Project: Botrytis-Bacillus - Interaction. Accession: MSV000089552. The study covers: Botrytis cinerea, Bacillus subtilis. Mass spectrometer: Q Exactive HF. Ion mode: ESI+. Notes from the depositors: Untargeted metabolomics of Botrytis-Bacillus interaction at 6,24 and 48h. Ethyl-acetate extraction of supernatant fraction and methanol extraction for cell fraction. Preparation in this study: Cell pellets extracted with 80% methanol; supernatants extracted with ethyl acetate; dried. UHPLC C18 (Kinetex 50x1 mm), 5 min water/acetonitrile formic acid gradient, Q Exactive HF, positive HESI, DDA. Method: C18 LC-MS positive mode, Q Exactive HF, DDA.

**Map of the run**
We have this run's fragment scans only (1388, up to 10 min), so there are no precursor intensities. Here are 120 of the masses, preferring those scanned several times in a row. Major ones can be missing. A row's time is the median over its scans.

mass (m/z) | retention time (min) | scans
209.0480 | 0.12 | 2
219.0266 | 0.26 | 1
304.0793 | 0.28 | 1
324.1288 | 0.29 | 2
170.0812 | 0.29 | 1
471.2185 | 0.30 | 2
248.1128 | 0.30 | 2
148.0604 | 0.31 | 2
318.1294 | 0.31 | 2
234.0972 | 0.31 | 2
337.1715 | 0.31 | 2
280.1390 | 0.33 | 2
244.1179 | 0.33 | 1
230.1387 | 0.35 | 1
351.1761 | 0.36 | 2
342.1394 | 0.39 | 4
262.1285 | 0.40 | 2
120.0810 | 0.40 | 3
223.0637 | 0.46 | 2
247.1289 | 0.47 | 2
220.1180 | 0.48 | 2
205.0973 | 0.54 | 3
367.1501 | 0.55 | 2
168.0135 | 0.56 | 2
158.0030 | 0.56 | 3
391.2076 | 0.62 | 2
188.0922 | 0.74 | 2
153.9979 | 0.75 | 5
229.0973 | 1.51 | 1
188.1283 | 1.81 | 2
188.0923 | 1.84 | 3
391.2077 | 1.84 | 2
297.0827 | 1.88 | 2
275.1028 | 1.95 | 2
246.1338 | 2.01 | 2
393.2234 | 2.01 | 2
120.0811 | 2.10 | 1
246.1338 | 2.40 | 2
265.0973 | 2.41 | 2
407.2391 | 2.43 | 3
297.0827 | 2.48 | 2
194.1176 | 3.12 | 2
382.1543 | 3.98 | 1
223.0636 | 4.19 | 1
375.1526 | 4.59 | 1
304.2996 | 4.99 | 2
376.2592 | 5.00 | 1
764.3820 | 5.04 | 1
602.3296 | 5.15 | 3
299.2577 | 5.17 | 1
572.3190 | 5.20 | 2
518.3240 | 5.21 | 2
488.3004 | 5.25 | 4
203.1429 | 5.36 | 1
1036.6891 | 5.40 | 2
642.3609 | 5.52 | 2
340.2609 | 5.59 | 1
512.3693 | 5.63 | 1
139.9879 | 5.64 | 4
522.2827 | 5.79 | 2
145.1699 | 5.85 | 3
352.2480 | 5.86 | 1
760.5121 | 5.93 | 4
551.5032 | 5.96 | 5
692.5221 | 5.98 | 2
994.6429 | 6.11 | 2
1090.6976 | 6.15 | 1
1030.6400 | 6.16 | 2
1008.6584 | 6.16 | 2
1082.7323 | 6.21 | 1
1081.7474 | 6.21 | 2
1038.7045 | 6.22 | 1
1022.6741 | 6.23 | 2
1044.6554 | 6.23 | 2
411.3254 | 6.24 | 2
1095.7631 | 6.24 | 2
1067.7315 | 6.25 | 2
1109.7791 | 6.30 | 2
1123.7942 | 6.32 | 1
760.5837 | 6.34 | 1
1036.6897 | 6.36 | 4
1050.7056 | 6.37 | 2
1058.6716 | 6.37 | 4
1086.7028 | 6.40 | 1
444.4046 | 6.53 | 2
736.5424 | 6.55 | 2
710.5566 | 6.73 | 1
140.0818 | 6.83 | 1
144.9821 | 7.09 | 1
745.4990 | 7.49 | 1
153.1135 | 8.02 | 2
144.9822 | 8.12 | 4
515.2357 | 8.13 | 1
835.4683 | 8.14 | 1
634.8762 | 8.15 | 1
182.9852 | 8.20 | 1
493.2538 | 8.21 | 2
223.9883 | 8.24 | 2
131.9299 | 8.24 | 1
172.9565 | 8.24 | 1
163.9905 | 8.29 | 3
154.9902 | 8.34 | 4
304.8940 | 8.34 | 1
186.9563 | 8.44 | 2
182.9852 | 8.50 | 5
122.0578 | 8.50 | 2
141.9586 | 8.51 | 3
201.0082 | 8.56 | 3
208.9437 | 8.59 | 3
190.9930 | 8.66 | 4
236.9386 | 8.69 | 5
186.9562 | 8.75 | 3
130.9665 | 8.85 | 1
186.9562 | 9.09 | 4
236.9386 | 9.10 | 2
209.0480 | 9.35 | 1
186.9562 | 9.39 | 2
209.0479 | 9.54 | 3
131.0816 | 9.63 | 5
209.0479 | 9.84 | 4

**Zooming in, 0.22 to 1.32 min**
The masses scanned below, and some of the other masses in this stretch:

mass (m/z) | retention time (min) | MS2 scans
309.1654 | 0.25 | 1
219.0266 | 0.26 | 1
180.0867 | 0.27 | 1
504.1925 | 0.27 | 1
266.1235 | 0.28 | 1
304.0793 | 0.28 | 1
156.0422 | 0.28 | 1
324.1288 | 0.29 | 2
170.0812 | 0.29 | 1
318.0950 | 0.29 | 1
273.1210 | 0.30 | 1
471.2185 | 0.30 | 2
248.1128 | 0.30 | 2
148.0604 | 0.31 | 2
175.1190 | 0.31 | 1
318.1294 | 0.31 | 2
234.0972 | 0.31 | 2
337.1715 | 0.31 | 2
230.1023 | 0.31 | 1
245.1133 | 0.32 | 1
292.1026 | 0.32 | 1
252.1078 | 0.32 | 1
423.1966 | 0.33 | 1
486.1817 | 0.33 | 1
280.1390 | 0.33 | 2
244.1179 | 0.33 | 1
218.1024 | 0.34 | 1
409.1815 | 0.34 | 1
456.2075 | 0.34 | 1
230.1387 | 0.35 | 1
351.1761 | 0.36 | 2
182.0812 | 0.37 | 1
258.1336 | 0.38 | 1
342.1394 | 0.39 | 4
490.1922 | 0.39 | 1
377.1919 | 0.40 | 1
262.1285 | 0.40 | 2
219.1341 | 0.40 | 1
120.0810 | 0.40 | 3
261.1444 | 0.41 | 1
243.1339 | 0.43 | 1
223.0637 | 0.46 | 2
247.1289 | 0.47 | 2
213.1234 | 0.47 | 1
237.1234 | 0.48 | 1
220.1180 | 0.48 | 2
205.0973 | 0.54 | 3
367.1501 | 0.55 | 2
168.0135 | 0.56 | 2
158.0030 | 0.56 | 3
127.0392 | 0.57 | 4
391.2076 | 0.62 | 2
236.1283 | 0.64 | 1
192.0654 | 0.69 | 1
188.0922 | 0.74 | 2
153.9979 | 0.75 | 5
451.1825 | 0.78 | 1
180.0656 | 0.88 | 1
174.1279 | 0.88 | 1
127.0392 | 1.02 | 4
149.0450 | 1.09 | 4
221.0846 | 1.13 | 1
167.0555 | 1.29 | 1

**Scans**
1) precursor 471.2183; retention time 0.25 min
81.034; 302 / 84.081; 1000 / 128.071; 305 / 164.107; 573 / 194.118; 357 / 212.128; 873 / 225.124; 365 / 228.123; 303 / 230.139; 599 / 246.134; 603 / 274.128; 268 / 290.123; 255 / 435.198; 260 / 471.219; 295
C18H35N2O12+; most likely C18H34N2O12 as [M+H]+. No structure assigned. Confidence 0.94.
Candidates for C18H34N2O12 [M+H]+, with the chance of each:
- O=C(O)C(CCCCNCC(=O)C(O)C(O)C(O)CO)NCC(=O)C(O)C(O)C(O)CO (44%)
- NC(CCCCNCC(=O)C(O)C(OC1OC(CO)C(O)C(O)C1O)C(O)CO)C(=O)O (11%)
- NC(CCCCNCC1(O)OCC(O)C(OC2OC(CO)C(O)C(O)C2O)C1O)C(=O)O (7%)
- not listed (38%)
Fragment ions:
- 471.219 = C18H35N2O12+ precursor
- 435.198 = C18H31N2O10+
- 290.123 = C12H20NO7+
- 246.134 = C11H20NO5+
- 230.139 = C11H20NO4+
- 228.123 = C11H18NO4+
- 225.124 = C11H17N2O3+
- 212.128 = C11H18NO3+
- 194.118 = C11H16NO2+
- 164.107 = C10H14NO+
- 128.071 = C6H10NO2+
- 84.081 = C5H10N+
- 81.034 = C5H5O+

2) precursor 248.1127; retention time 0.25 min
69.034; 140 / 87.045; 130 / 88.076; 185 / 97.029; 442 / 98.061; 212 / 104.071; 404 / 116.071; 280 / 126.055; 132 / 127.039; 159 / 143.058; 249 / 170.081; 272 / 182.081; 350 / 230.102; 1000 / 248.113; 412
Composition C10H18NO6+; not identified further. Confidence 0.98.
Fragment ions:
- 248.113 = C10H18NO6+ precursor
- 230.102 = C10H16NO5+
- 182.081 = C9H12NO3+
- 170.081 = C8H12NO3+
- 127.039 = C6H7O3+
- 126.055 = C6H8NO2+
- 116.071 = C5H10NO2+
- 104.071 = C4H10NO2+
- 98.061 = C5H8NO+
- 97.029 = C5H5O2+
- 88.076 = C4H10NO+
- 87.045 = C4H7O2+
- 69.034 = C4H5O+

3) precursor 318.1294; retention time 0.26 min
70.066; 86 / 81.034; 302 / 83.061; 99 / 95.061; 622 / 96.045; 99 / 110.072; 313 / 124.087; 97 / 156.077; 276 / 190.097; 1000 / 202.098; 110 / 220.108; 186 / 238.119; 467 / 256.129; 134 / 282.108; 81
C12H20N3O7+; most likely C12H19N3O7 as [M+H]+. No structure assigned. Confidence 0.98.
Candidates for C12H19N3O7 [M+H]+, with the chance of each:
- <small>D</small>-Fructose-<small>L</small>-histidine, O=C(O)C(Cc1cnc[nH]1)NCC(=O)C(O)C(O)C(O)CO (20%)
- N-(1-Deoxy-1-fructosyl)histidine, O=C(O)C(Cc1c[nH]cn1)NCC1(O)OC(CO)C(O)C1O (12%)
- O=C(O)C(Cc1cnc[nH]1)NCC1(O)OCC(O)C(O)C1O (5%)
- not listed (63%)
Fragment ions:
- 282.108 = C12H16N3O5+
- 256.129 = C11H18N3O4+
- 238.119 = C11H16N3O3+
- 220.108 = C11H14N3O2+
- 202.098 = C11H12N3O+
- 190.097 = C10H12N3O+
- 156.077 = C6H10N3O2+
- 124.087 = C6H10N3+
- 110.072 = C5H8N3+
- 96.045 = C5H6NO+
- 95.061 = C5H7N2+
- 83.061 = C4H7N2+
- 81.034 = C5H5O+
- 70.066 = C4H8N+

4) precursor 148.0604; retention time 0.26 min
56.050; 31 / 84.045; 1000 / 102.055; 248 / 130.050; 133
Level 2: glutamic acid | C5H9NO4 | [M+H]+ | NC(CCC(=O)O)C(=O)O.
Fragment ions:
- 130.050 = C5H8NO3+
- 102.055 = C4H8NO2+
- 84.045 = C4H6NO+
- 56.050 = C3H6N+

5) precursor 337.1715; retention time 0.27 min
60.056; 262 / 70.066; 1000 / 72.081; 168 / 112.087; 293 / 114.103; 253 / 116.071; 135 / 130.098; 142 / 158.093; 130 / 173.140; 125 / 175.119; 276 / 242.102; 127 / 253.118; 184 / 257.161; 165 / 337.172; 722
C12H25N4O7+; most likely C12H24N4O7 as [M+H]+. No structure assigned. Confidence 0.99.
Candidates for C12H24N4O7 [M+H]+, with the chance of each:
- N2-Fructopyranosylarginine, N=C(N)NCCCC(NCC1(O)OCC(O)C(O)C1O)C(=O)O (22%)
- NC(N)=NCCCC(NCC(=O)C(O)C(O)C(O)CO)C(=O)O (9%)
- NC(N)=NCCCC(NC1C(O)OC(CO)C(O)C1O)C(=O)O (5%)
- not listed (64%)
Fragment ions:
- 337.172 = C12H25N4O7+ precursor
- 257.161 = C11H21N4O3+
- 242.102 = C11H16NO5+
- 175.119 = C6H15N4O2+
- 173.140 = C7H17N4O+
- 158.093 = C6H12N3O2+
- 130.098 = C5H12N3O+
- 116.071 = C5H10NO2+
- 114.103 = C5H12N3+
- 112.087 = C5H10N3+
- 72.081 = C4H10N+
- 70.066 = C4H8N+

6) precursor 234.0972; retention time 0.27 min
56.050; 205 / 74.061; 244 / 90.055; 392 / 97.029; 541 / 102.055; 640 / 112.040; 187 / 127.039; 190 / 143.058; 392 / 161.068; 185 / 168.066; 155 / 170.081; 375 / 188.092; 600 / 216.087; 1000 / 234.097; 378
Composition C9H16NO6+; not identified further. Confidence 1.00. Likely class: Carboxylic acids and derivatives.
Fragment ions:
- 234.097 = C9H16NO6+ precursor
- 216.087 = C9H14NO5+
- 188.092 = C8H14NO4+
- 170.081 = C8H12NO3+
- 168.066 = C8H10NO3+
- 127.039 = C6H7O3+
- 112.040 = C5H6NO2+
- 102.055 = C4H8NO2+
- 97.029 = C5H5O2+
- 90.055 = C3H8NO2+
- 74.061 = C3H8NO+
- 56.050 = C3H6N+

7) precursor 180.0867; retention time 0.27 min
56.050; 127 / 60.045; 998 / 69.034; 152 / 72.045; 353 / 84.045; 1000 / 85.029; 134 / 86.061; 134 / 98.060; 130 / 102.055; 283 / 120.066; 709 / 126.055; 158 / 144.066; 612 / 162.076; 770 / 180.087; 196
C6H14NO5+; most likely C6H13NO5 as [M+H]+. No structure assigned. Confidence 1.00.
Candidates for C6H13NO5 [M+H]+, with the chance of each:
- 3-amino-3-deoxy-glucopyranose, NC1C(O)C(O)OC(CO)C1O (8%)
- 4-amino-2,3,5,6-tetrahydroxyhexanal, NC(C(O)CO)C(O)C(O)C=O (4%)
- 2-amino-3,4,5,6-tetrahydroxyhexanal, NC(C=O)C(O)C(O)C(O)CO (4%)
- not listed (84%)
Fragment ions:
- 180.087 = C6H14NO5+ precursor
- 162.076 = C6H12NO4+
- 144.066 = C6H10NO3+
- 126.055 = C6H8NO2+
- 120.066 = C4H10NO3+
- 102.055 = C4H8NO2+
- 98.060 = C5H8NO+
- 86.061 = C4H8NO+
- 85.029 = C4H5O2+
- 84.045 = C4H6NO+
- 72.045 = C3H6NO+
- 69.034 = C4H5O+
- 60.045 = C2H6NO+
- 56.050 = C3H6N+

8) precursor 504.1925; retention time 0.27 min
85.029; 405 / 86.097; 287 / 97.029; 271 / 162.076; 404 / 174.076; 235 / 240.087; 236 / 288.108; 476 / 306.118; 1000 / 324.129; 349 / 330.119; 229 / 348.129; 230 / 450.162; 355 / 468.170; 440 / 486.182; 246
C18H34NO15+; most likely C18H33NO15 as [M+H]+. No structure assigned. Confidence 0.95.
Fragment ions:
- 486.182 = C18H32NO14+
- 450.162 = C18H28NO12+
- 324.129 = C12H22NO9+
- 306.118 = C12H20NO8+
- 240.087 = C11H14NO5+
- 174.076 = C7H12NO4+
- 162.076 = C6H12NO4+
- 97.029 = C5H5O2+
- 86.097 = C5H12N+
- 85.029 = C4H5O2+

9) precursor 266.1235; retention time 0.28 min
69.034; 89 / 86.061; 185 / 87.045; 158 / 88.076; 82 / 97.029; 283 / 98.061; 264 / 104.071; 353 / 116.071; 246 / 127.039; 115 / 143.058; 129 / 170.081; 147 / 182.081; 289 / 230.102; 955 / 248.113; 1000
Level 3: related to the [M+H]+ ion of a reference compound, CC(NC(C=O)C(O)C(O)C(O)CO)C(O)O, with +C (+12.0000 Da). Formula C10H19NO7, [M+H]+. The formula is firmer than the structure.
Fragment ions:
- 248.113 = C10H18NO6+
- 230.102 = C10H16NO5+
- 182.081 = C9H12NO3+
- 170.081 = C8H12NO3+
- 127.039 = C6H7O3+
- 116.071 = C5H10NO2+
- 104.071 = C4H10NO2+
- 98.061 = C5H8NO+
- 97.029 = C5H5O2+
- 86.061 = C4H8NO+

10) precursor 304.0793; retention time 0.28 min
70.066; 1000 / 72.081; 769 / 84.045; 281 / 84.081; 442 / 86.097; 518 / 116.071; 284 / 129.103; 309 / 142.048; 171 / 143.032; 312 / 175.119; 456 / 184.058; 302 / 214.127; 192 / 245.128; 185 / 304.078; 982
Elutes with scan 9, and the two masses fit one molecule, C10H19NO7, as [M+H]+ there and [M+K]+ here. From this scan alone: Low-mass fragments fit 129.103 C6H13N2O+, 116.071 C5H10NO2+, 86.097 C5H12N+, 84.081 C5H10N+, 84.045 C4H6NO+, 72.081 C4H10N+, 70.066 C4H8N+.

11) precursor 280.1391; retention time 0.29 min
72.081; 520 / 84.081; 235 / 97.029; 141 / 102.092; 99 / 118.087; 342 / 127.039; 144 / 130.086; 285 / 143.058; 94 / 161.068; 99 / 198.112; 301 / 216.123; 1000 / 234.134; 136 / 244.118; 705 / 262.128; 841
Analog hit: a known compound | CC(C)(C)C(N)C(=O)OCC(=O)C(O)C(O)C(O)CO | [M+H]+ | delta -14.0157 | -CH2. Ion C11H22NO7+, neutral C11H21NO7. Likely change: one CH2 fewer (demethylated form or lower homolog). The scaffold is a hypothesis.
Fragment ions:
- 262.128 = C11H20NO6+
- 244.118 = C11H18NO5+
- 234.134 = C10H20NO5+
- 216.123 = C10H18NO4+
- 198.112 = C10H16NO3+
- 130.086 = C6H12NO2+
- 118.087 = C5H12NO2+
- 102.092 = C5H12NO+
- 97.029 = C5H5O2+
- 84.081 = C5H10N+
- 72.081 = C4H10N+

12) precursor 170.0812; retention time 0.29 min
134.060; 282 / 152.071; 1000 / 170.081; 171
Likely pyridoxine, Cc1ncc(CO)c(CO)c1O or a close isomer (C8H11NO3, [M+H]+). Confidence 0.85. Likely class: Pyridines and derivatives.
Candidates for C8H11NO3 [M+H]+, with the chance of each:
- pyridoxine, Cc1ncc(CO)c(CO)c1O (46%)
- not listed (54%)
Fragment ions:
- 170.081 = C8H12NO3+ precursor
- 152.071 = C8H10NO2+
- 134.060 = C8H8NO+

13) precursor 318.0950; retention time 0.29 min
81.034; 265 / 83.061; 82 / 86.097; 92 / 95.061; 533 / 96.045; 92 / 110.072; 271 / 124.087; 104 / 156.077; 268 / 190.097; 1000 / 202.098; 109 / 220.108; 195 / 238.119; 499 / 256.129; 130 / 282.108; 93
Appears at about the same time as scan 11, and the two masses fit one molecule, C11H21NO7, as [M+H]+ there and [M+K]+ here. That would make the ion C11H21KNO7+.

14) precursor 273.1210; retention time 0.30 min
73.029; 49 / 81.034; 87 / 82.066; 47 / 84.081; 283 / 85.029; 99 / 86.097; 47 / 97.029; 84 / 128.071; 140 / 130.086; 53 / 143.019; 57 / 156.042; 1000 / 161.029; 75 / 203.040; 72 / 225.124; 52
Low-mass fragments fit 130.086 C6H12NO2+, 128.071 C6H10NO2+, 97.029 C5H5O2+, 85.029 C4H5O2+, 84.081 C5H10N+, 81.034 C5H5O+.

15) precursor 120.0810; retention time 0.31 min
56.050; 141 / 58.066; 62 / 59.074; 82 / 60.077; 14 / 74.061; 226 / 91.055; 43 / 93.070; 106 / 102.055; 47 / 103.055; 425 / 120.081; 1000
Losses from the precursor: NH3 to 103.055, HCN to 93.070. Low-mass fragments fit 103.055 C8H7+, 93.070 C7H9+, 91.055 C7H7+.

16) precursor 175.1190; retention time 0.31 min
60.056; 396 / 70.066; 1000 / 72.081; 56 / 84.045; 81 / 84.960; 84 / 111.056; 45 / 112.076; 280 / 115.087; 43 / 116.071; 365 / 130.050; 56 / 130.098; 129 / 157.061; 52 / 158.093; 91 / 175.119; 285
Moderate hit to Arginine, N=C(N)NCCCC(N)C(=O)O; C6H14N4O2 as [M+H]+. The formula is firmer than the structure.
Fragment ions:
- 175.119 = C6H15N4O2+ precursor
- 158.093 = C6H12N3O2+
- 130.098 = C5H12N3O+
- 116.071 = C5H10NO2+
- 115.087 = C5H11N2O+
- 72.081 = C4H10N+
- 70.066 = C4H8N+

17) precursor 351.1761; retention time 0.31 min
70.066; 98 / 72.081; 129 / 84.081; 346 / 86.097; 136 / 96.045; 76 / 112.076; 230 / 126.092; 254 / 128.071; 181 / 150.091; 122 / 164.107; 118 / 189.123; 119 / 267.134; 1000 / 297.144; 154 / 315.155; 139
C14H27N2O8+; most likely C14H26N2O8 as [M+H]+. No structure assigned. Confidence 0.96.
Candidates for C14H26N2O8 [M+H]+, with the chance of each:
- CC(=O)NC(CCCCNCC(=O)C(O)C(O)C(O)CO)C(=O)O (in silico) (12%)
- CC(=O)NC(CCCCNCC1(O)OCC(O)C(O)C1O)C(=O)O (5%)
- not listed (83%)
Fragment ions:
- 315.155 = C14H23N2O6+
- 297.144 = C14H21N2O5+
- 267.134 = C13H19N2O4+
- 189.123 = C8H17N2O3+
- 164.107 = C10H14NO+
- 150.091 = C9H12NO+
- 128.071 = C6H10NO2+
- 126.092 = C7H12NO+
- 112.076 = C6H10NO+
- 96.045 = C5H6NO+
- 86.097 = C5H12N+
- 84.081 = C5H10N+
- 72.081 = C4H10N+
- 70.066 = C4H8N+

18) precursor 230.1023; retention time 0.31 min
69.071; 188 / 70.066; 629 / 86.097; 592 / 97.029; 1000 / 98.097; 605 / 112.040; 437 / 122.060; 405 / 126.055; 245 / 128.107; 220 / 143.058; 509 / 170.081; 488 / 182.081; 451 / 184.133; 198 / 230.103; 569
Comes out with scan 9, and together they fit one molecule, C10H19NO7, as [M+H]+ there and [M+H-2H2O]+ here. That would make the ion C10H16NO5+.
Fragment ions:
- 230.103 = C10H16NO5+ precursor
- 182.081 = C9H12NO3+
- 170.081 = C8H12NO3+
- 128.107 = C7H14NO+
- 126.055 = C6H8NO2+
- 122.060 = C7H8NO+
- 112.040 = C5H6NO2+
- 98.097 = C6H12N+
- 97.029 = C5H5O2+
- 86.097 = C5H12N+
- 70.066 = C4H8N+
- 69.071 = C5H9+

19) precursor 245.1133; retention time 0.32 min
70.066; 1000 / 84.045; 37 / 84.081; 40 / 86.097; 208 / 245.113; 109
C10H17N2O5+; most likely C10H16N2O5 as [M+H]+. No structure assigned. Confidence 0.95.
Candidates for C10H16N2O5 [M+H]+, with the chance of each:
- Prolylglutamic acid, O=C(O)CCC(NC(=O)C1CCCN1)C(=O)O (48%)
- not listed (52%)
Fragment ions:
- 245.113 = C10H17N2O5+ precursor
- 86.097 = C5H12N+
- 70.066 = C4H8N+

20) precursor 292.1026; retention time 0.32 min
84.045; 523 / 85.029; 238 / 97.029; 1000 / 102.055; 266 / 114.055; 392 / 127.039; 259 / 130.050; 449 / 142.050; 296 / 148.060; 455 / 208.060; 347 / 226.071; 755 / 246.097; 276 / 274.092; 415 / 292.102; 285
Composition C11H18NO8+; not identified further. Confidence 1.00.
Fragment ions:
- 292.102 = C11H18NO8+ precursor
- 274.092 = C11H16NO7+
- 226.071 = C10H12NO5+
- 208.060 = C10H10NO4+
- 148.060 = C5H10NO4+
- 142.050 = C6H8NO3+
- 130.050 = C5H8NO3+
- 127.039 = C6H7O3+
- 114.055 = C5H8NO2+
- 102.055 = C4H8NO2+
- 97.029 = C5H5O2+
- 85.029 = C4H5O2+
- 84.045 = C4H6NO+

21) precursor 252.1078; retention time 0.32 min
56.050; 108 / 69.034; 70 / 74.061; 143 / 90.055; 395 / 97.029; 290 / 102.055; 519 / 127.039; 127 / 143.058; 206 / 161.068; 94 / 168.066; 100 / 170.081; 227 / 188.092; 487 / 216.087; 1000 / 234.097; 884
C9H18NO7+; most likely C9H17NO7 as [M+H]+. No structure assigned. Confidence 0.99.
Candidates for C9H17NO7 [M+H]+, with the chance of each:
- N-(1-Deoxy-1-fructosyl)alanine, CC(NCC1(O)OC(CO)C(O)C1O)C(=O)O (17%)
- N-(1-deoxy-fructopyranos-1-yl)-alanine betaine, CC(NCC1(O)OCC(O)C(O)C1O)C(=O)O (11%)
- CC(NCC(=O)C(O)C(O)C(O)CO)C(=O)O (6%)
- CC(NC(C=O)C(O)C(O)C(O)CO)C(=O)O (4%)
- CC(NC1(CO)OCC(O)C(O)C1O)C(=O)O (4%)
- not listed (58%)
Fragment ions:
- 234.097 = C9H16NO6+
- 216.087 = C9H14NO5+
- 188.092 = C8H14NO4+
- 170.081 = C8H12NO3+
- 168.066 = C8H10NO3+
- 127.039 = C6H7O3+
- 102.055 = C4H8NO2+
- 97.029 = C5H5O2+
- 90.055 = C3H8NO2+
- 74.061 = C3H8NO+
- 69.034 = C4H5O+
- 56.050 = C3H6N+

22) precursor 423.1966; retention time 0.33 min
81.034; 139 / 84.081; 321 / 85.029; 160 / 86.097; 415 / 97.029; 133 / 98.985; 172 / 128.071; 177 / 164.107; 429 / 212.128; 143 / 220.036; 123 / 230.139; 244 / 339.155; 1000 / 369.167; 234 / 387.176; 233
C17H31N2O10+; most likely C17H30N2O10 as [M+H]+. No structure assigned. Confidence 0.92.
Candidates for C17H30N2O10 [M+H]+, with the chance of each:
- N-Fructosyl isoleucylglutamate, CCC(C)C(NCC1(O)OCC(O)C(O)C1O)C(=O)NC(CCC(=O)O)C(=O)O (14%)
- CC(C)CC(NCC(=O)C(O)C(O)C(O)CO)C(=O)NC(CCC(=O)O)C(=O)O (in silico) (10%)
- not listed (76%)
Fragment ions:
- 387.176 = C17H27N2O8+
- 369.167 = C17H25N2O7+
- 339.155 = C16H23N2O6+
- 230.139 = C11H20NO4+
- 220.036 = C11H8O5+•
- 164.107 = C10H14NO+
- 128.071 = C6H10NO2+
- 97.029 = C5H5O2+
- 86.097 = C5H12N+
- 85.029 = C4H5O2+
- 84.081 = C5H10N+
- 81.034 = C5H5O+

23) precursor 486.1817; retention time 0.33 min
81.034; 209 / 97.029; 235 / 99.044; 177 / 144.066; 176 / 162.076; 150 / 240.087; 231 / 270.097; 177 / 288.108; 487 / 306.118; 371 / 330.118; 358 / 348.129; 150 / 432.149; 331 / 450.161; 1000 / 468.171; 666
Comes out with scan 8, and the two masses fit one molecule, C18H33NO15, as [M+H]+ there and [M+H-H2O]+ here. The ion is then C18H32NO14+.
Fragment ions:
- 468.171 = C18H30NO13+
- 450.161 = C18H28NO12+
- 348.129 = C14H22NO9+
- 306.118 = C12H20NO8+
- 288.108 = C12H18NO7+
- 240.087 = C11H14NO5+
- 162.076 = C6H12NO4+
- 144.066 = C6H10NO3+
- 99.044 = C5H7O2+
- 97.029 = C5H5O2+
- 81.034 = C5H5O+

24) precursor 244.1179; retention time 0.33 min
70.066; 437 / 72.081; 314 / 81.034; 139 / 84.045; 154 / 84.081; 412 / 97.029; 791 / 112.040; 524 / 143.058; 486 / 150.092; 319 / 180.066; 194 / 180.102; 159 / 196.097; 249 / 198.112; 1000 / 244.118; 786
Appears at about the same time as scan 11, and the two masses fit one molecule, C11H21NO7, as [M+H]+ there and [M+H-2H2O]+ here. The ion is then C11H18NO5+.
Fragment ions:
- 244.118 = C11H18NO5+ precursor
- 198.112 = C10H16NO3+
- 196.097 = C10H14NO3+
- 180.102 = C10H14NO2+
- 180.066 = C9H10NO3+
- 150.092 = C9H12NO+
- 112.040 = C5H6NO2+
- 97.029 = C5H5O2+
- 84.081 = C5H10N+
- 84.045 = C4H6NO+
- 81.034 = C5H5O+
- 72.081 = C4H10N+
- 70.066 = C4H8N+

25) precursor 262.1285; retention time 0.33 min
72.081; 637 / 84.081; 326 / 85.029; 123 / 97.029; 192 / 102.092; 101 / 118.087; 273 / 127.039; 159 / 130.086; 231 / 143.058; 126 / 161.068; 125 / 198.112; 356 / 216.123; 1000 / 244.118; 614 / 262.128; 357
Comes out with scan 11, and the two masses fit one molecule, C11H21NO7, as [M+H]+ there and [M+H-H2O]+ here. So this ion is probably C11H20NO6+.
Fragment ions:
- 262.128 = C11H20NO6+ precursor
- 244.118 = C11H18NO5+
- 216.123 = C10H18NO4+
- 198.112 = C10H16NO3+
- 130.086 = C6H12NO2+
- 127.039 = C6H7O3+
- 118.087 = C5H12NO2+
- 102.092 = C5H12NO+
- 97.029 = C5H5O2+
- 85.029 = C4H5O2+
- 84.081 = C5H10N+
- 72.081 = C4H10N+

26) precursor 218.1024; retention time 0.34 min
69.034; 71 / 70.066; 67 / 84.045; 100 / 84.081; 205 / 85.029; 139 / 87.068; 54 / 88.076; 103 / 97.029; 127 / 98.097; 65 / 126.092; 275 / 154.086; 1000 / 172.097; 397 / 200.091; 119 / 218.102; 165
C9H16NO5+; most likely C9H15NO5 as [M+H]+. No structure assigned. Confidence 0.93. Likely class: Carboxylic acids and derivatives.
Candidates for C9H15NO5 [M+H]+, with the chance of each:
- CC(=O)C(C)NC(CCC(=O)O)C(=O)O (in silico) (18%)
- not listed (82%)
Fragment ions:
- 218.102 = C9H16NO5+ precursor
- 172.097 = C8H14NO3+
- 154.086 = C8H12NO2+
- 126.092 = C7H12NO+
- 98.097 = C6H12N+
- 97.029 = C5H5O2+
- 88.076 = C4H10NO+
- 85.029 = C4H5O2+
- 84.081 = C5H10N+
- 84.045 = C4H6NO+
- 70.066 = C4H8N+
- 69.034 = C4H5O+

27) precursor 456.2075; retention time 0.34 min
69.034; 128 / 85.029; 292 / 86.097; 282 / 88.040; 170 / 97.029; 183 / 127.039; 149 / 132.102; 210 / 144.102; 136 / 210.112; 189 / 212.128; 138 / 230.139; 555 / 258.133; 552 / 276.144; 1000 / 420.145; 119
C18H34NO12+; most likely C18H33NO12 as [M+H]+. No structure assigned. Confidence 0.93.
Candidates for C18H33NO12 [M+H]+, with the chance of each:
- CC(C)CC(NCC1(O)OCC(O)C(OC2OC(CO)C(O)C(O)C2O)C1O)C(=O)O (22%)
- CC(C)CC(NCC1(O)OC(CO)C(OC2OC(CO)C(O)C(O)C2O)C1O)C(=O)O (13%)
- not listed (65%)
Fragment ions:
- 276.144 = C12H22NO6+
- 258.133 = C12H20NO5+
- 230.139 = C11H20NO4+
- 212.128 = C11H18NO3+
- 210.112 = C11H16NO3+
- 144.102 = C7H14NO2+
- 132.102 = C6H14NO2+
- 127.039 = C6H7O3+
- 97.029 = C5H5O2+
- 88.040 = C3H6NO2+
- 86.097 = C5H12N+
- 85.029 = C4H5O2+
- 69.034 = C4H5O+

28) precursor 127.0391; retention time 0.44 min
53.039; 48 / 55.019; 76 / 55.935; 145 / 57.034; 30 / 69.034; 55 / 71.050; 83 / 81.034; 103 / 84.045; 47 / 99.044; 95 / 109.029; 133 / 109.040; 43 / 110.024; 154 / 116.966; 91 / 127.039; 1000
Composition C6H7O3+; not identified further. Confidence 1.00.
Fragment ions:
- 127.039 = C6H7O3+ precursor
- 109.029 = C6H5O2+
- 99.044 = C5H7O2+
- 81.034 = C5H5O+
- 71.050 = C4H7O+
- 69.034 = C4H5O+
- 57.034 = C3H5O+
- 55.019 = C3H3O+
- 53.039 = C4H5+

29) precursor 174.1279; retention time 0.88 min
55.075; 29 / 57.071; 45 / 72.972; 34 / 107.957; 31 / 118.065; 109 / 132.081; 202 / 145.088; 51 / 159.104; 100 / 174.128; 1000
Likely 2,2,4-Trimethyl-1,2-dihydroquinoline, CC1=CC(C)(C)Nc2ccccc21 or a close isomer (C12H15N, [M+H]+). Confidence 0.73.
Candidates for C12H15N [M+H]+, with the chance of each:
- 2,2,4-Trimethyl-1,2-dihydroquinoline, CC1=CC(C)(C)Nc2ccccc21 (48%)
- not listed (52%)
Fragment ions:
- 174.128 = C12H16N+ precursor
- 159.104 = C11H13N+•
- 145.088 = C10H11N+•
- 132.081 = C9H10N+
- 118.065 = C8H8N+
- 57.071 = C4H9+

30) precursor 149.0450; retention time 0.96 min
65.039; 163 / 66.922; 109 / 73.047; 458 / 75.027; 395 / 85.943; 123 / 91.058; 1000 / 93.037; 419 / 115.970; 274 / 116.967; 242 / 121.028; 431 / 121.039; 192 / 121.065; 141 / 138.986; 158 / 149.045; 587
Unassigned.

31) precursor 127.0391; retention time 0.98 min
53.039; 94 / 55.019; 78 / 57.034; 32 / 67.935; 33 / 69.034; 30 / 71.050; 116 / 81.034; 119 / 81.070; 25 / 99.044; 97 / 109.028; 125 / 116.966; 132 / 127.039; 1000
Composition C6H7O3+; not identified further. Confidence 1.00.
Fragment ions:
- 127.039 = C6H7O3+ precursor
- 109.028 = C6H5O2+
- 99.044 = C5H7O2+
- 81.034 = C5H5O+
- 71.050 = C4H7O+
- 69.034 = C4H5O+
- 57.034 = C3H5O+
- 55.019 = C3H3O+
- 53.039 = C4H5+

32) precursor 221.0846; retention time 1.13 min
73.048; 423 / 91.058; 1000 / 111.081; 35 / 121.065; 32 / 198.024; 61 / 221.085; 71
Likely metal adduct ion. A better scan would help confirm this. Confidence 0.95.

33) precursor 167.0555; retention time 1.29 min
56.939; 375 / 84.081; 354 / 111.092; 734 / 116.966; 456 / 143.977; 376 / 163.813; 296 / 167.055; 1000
Likely inorganic or metal-containing ion. A better scan would help confirm this. Confidence 0.78.

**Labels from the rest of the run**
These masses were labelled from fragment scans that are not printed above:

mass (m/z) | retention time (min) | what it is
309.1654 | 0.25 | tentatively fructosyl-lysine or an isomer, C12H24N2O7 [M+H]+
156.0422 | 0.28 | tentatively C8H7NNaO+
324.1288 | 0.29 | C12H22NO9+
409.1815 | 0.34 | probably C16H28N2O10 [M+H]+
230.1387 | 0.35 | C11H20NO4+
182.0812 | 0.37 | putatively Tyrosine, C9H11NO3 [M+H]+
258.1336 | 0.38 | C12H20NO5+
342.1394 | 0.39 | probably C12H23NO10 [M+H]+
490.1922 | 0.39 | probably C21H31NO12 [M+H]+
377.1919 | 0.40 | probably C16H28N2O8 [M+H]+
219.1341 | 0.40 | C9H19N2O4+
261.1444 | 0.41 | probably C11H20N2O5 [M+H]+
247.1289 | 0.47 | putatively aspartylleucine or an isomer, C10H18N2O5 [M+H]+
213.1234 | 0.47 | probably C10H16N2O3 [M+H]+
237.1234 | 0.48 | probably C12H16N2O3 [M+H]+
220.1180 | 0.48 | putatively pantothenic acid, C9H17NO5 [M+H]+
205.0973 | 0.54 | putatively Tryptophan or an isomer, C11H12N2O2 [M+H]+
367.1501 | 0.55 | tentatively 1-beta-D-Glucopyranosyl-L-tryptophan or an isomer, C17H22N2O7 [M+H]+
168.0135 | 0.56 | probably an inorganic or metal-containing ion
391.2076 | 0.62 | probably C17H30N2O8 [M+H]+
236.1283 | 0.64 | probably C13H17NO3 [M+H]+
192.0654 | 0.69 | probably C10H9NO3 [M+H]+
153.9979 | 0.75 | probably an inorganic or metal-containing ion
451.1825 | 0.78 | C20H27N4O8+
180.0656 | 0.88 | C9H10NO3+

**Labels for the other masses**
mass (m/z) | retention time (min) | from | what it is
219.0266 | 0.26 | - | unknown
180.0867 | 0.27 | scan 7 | probably C6H13NO5 [M+H]+
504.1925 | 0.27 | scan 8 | probably C18H33NO15 [M+H]+
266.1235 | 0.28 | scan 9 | probably C10H19NO7 [M+H]+
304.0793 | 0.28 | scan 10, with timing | probably [M+K]+ of the molecule that gives 266.1235 (C10H19NO7)
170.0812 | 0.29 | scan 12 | likely pyridoxine or an isomer, C8H11NO3 [M+H]+
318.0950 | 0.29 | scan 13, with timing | probably [M+K]+ of the molecule that gives 280.1390 (C11H21NO7)
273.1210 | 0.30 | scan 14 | unknown
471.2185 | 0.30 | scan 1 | probably C18H34N2O12 [M+H]+
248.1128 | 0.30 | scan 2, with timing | probably [M+H-H2O]+ of the molecule that gives 266.1235 (C10H19NO7)
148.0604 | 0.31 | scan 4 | putatively glutamic acid, C5H9NO4 [M+H]+
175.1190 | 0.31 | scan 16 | tentatively Arginine or an isomer, C6H14N4O2 [M+H]+
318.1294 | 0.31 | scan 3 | probably C12H19N3O7 [M+H]+
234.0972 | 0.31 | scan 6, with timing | probably [M+H-H2O]+ of the molecule that gives 252.1078 (C9H17NO7)
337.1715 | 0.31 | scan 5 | probably C12H24N4O7 [M+H]+
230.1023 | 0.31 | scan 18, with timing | probably [M+H-2H2O]+ of the molecule that gives 266.1235 (C10H19NO7)
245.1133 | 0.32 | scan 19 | probably C10H16N2O5 [M+H]+
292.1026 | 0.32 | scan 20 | C11H18NO8+
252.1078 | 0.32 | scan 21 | probably C9H17NO7 [M+H]+
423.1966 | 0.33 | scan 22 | probably C17H30N2O10 [M+H]+
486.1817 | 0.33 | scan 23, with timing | probably [M+H-H2O]+ of the molecule that gives 504.1925 (C18H33NO15)
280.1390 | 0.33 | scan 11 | probably C11H21NO7 [M+H]+
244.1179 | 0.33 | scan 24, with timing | probably [M+H-2H2O]+ of the molecule that gives 280.1390 (C11H21NO7)
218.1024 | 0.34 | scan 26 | probably C9H15NO5 [M+H]+
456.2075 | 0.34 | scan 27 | probably C18H33NO12 [M+H]+
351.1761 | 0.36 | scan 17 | probably C14H26N2O8 [M+H]+
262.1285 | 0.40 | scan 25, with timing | probably [M+H-H2O]+ of the molecule that gives 280.1390 (C11H21NO7)
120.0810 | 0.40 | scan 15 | unknown
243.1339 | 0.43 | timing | probably [M+H-H2O]+ of the molecule that gives 261.1444 (C11H20N2O5)
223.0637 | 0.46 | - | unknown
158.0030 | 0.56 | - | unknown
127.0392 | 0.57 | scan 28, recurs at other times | C6H7O3+ (perhaps background, or a peak's tail)
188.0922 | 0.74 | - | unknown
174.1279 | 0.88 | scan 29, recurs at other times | likely 2,2,4-Trimethyl-1,2-dihydroquinoline or an isomer, C12H15N [M+H]+, usually a lab contaminant (perhaps background, or a peak's tail)
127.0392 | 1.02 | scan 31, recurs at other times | C6H7O3+ (perhaps background, or a peak's tail)
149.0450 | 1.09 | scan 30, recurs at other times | unknown (perhaps background, or a peak's tail)
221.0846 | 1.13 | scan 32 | probably a metal adduct ion
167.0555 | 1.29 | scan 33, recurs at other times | probably an inorganic or metal-containing ion (perhaps background, or a peak's tail)

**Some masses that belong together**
- At 0.27 min, 2 masses probably come from one molecule, C18H33NO15: 504.1925 [M+H]+ and 486.1817 [M+H-H2O]+.
- At 0.28 min, 4 masses probably come from one molecule, C10H19NO7: 266.1235 [M+H]+, 304.0793 [M+K]+, 248.1128 [M+H-H2O]+ and 230.1023 [M+H-2H2O]+.
- At 0.32 min, 2 masses probably come from one molecule, C9H17NO7: 252.1078 [M+H]+ and 234.0972 [M+H-H2O]+.
- At 0.33 min, 4 masses probably come from one molecule, C11H21NO7: 280.1390 [M+H]+, 318.0950 [M+K]+, 262.1285 [M+H-H2O]+ and 244.1179 [M+H-2H2O]+.
- At 0.41 min, 2 masses probably come from one molecule, C11H20N2O5: 261.1444 [M+H]+ and 243.1339 [M+H-H2O]+.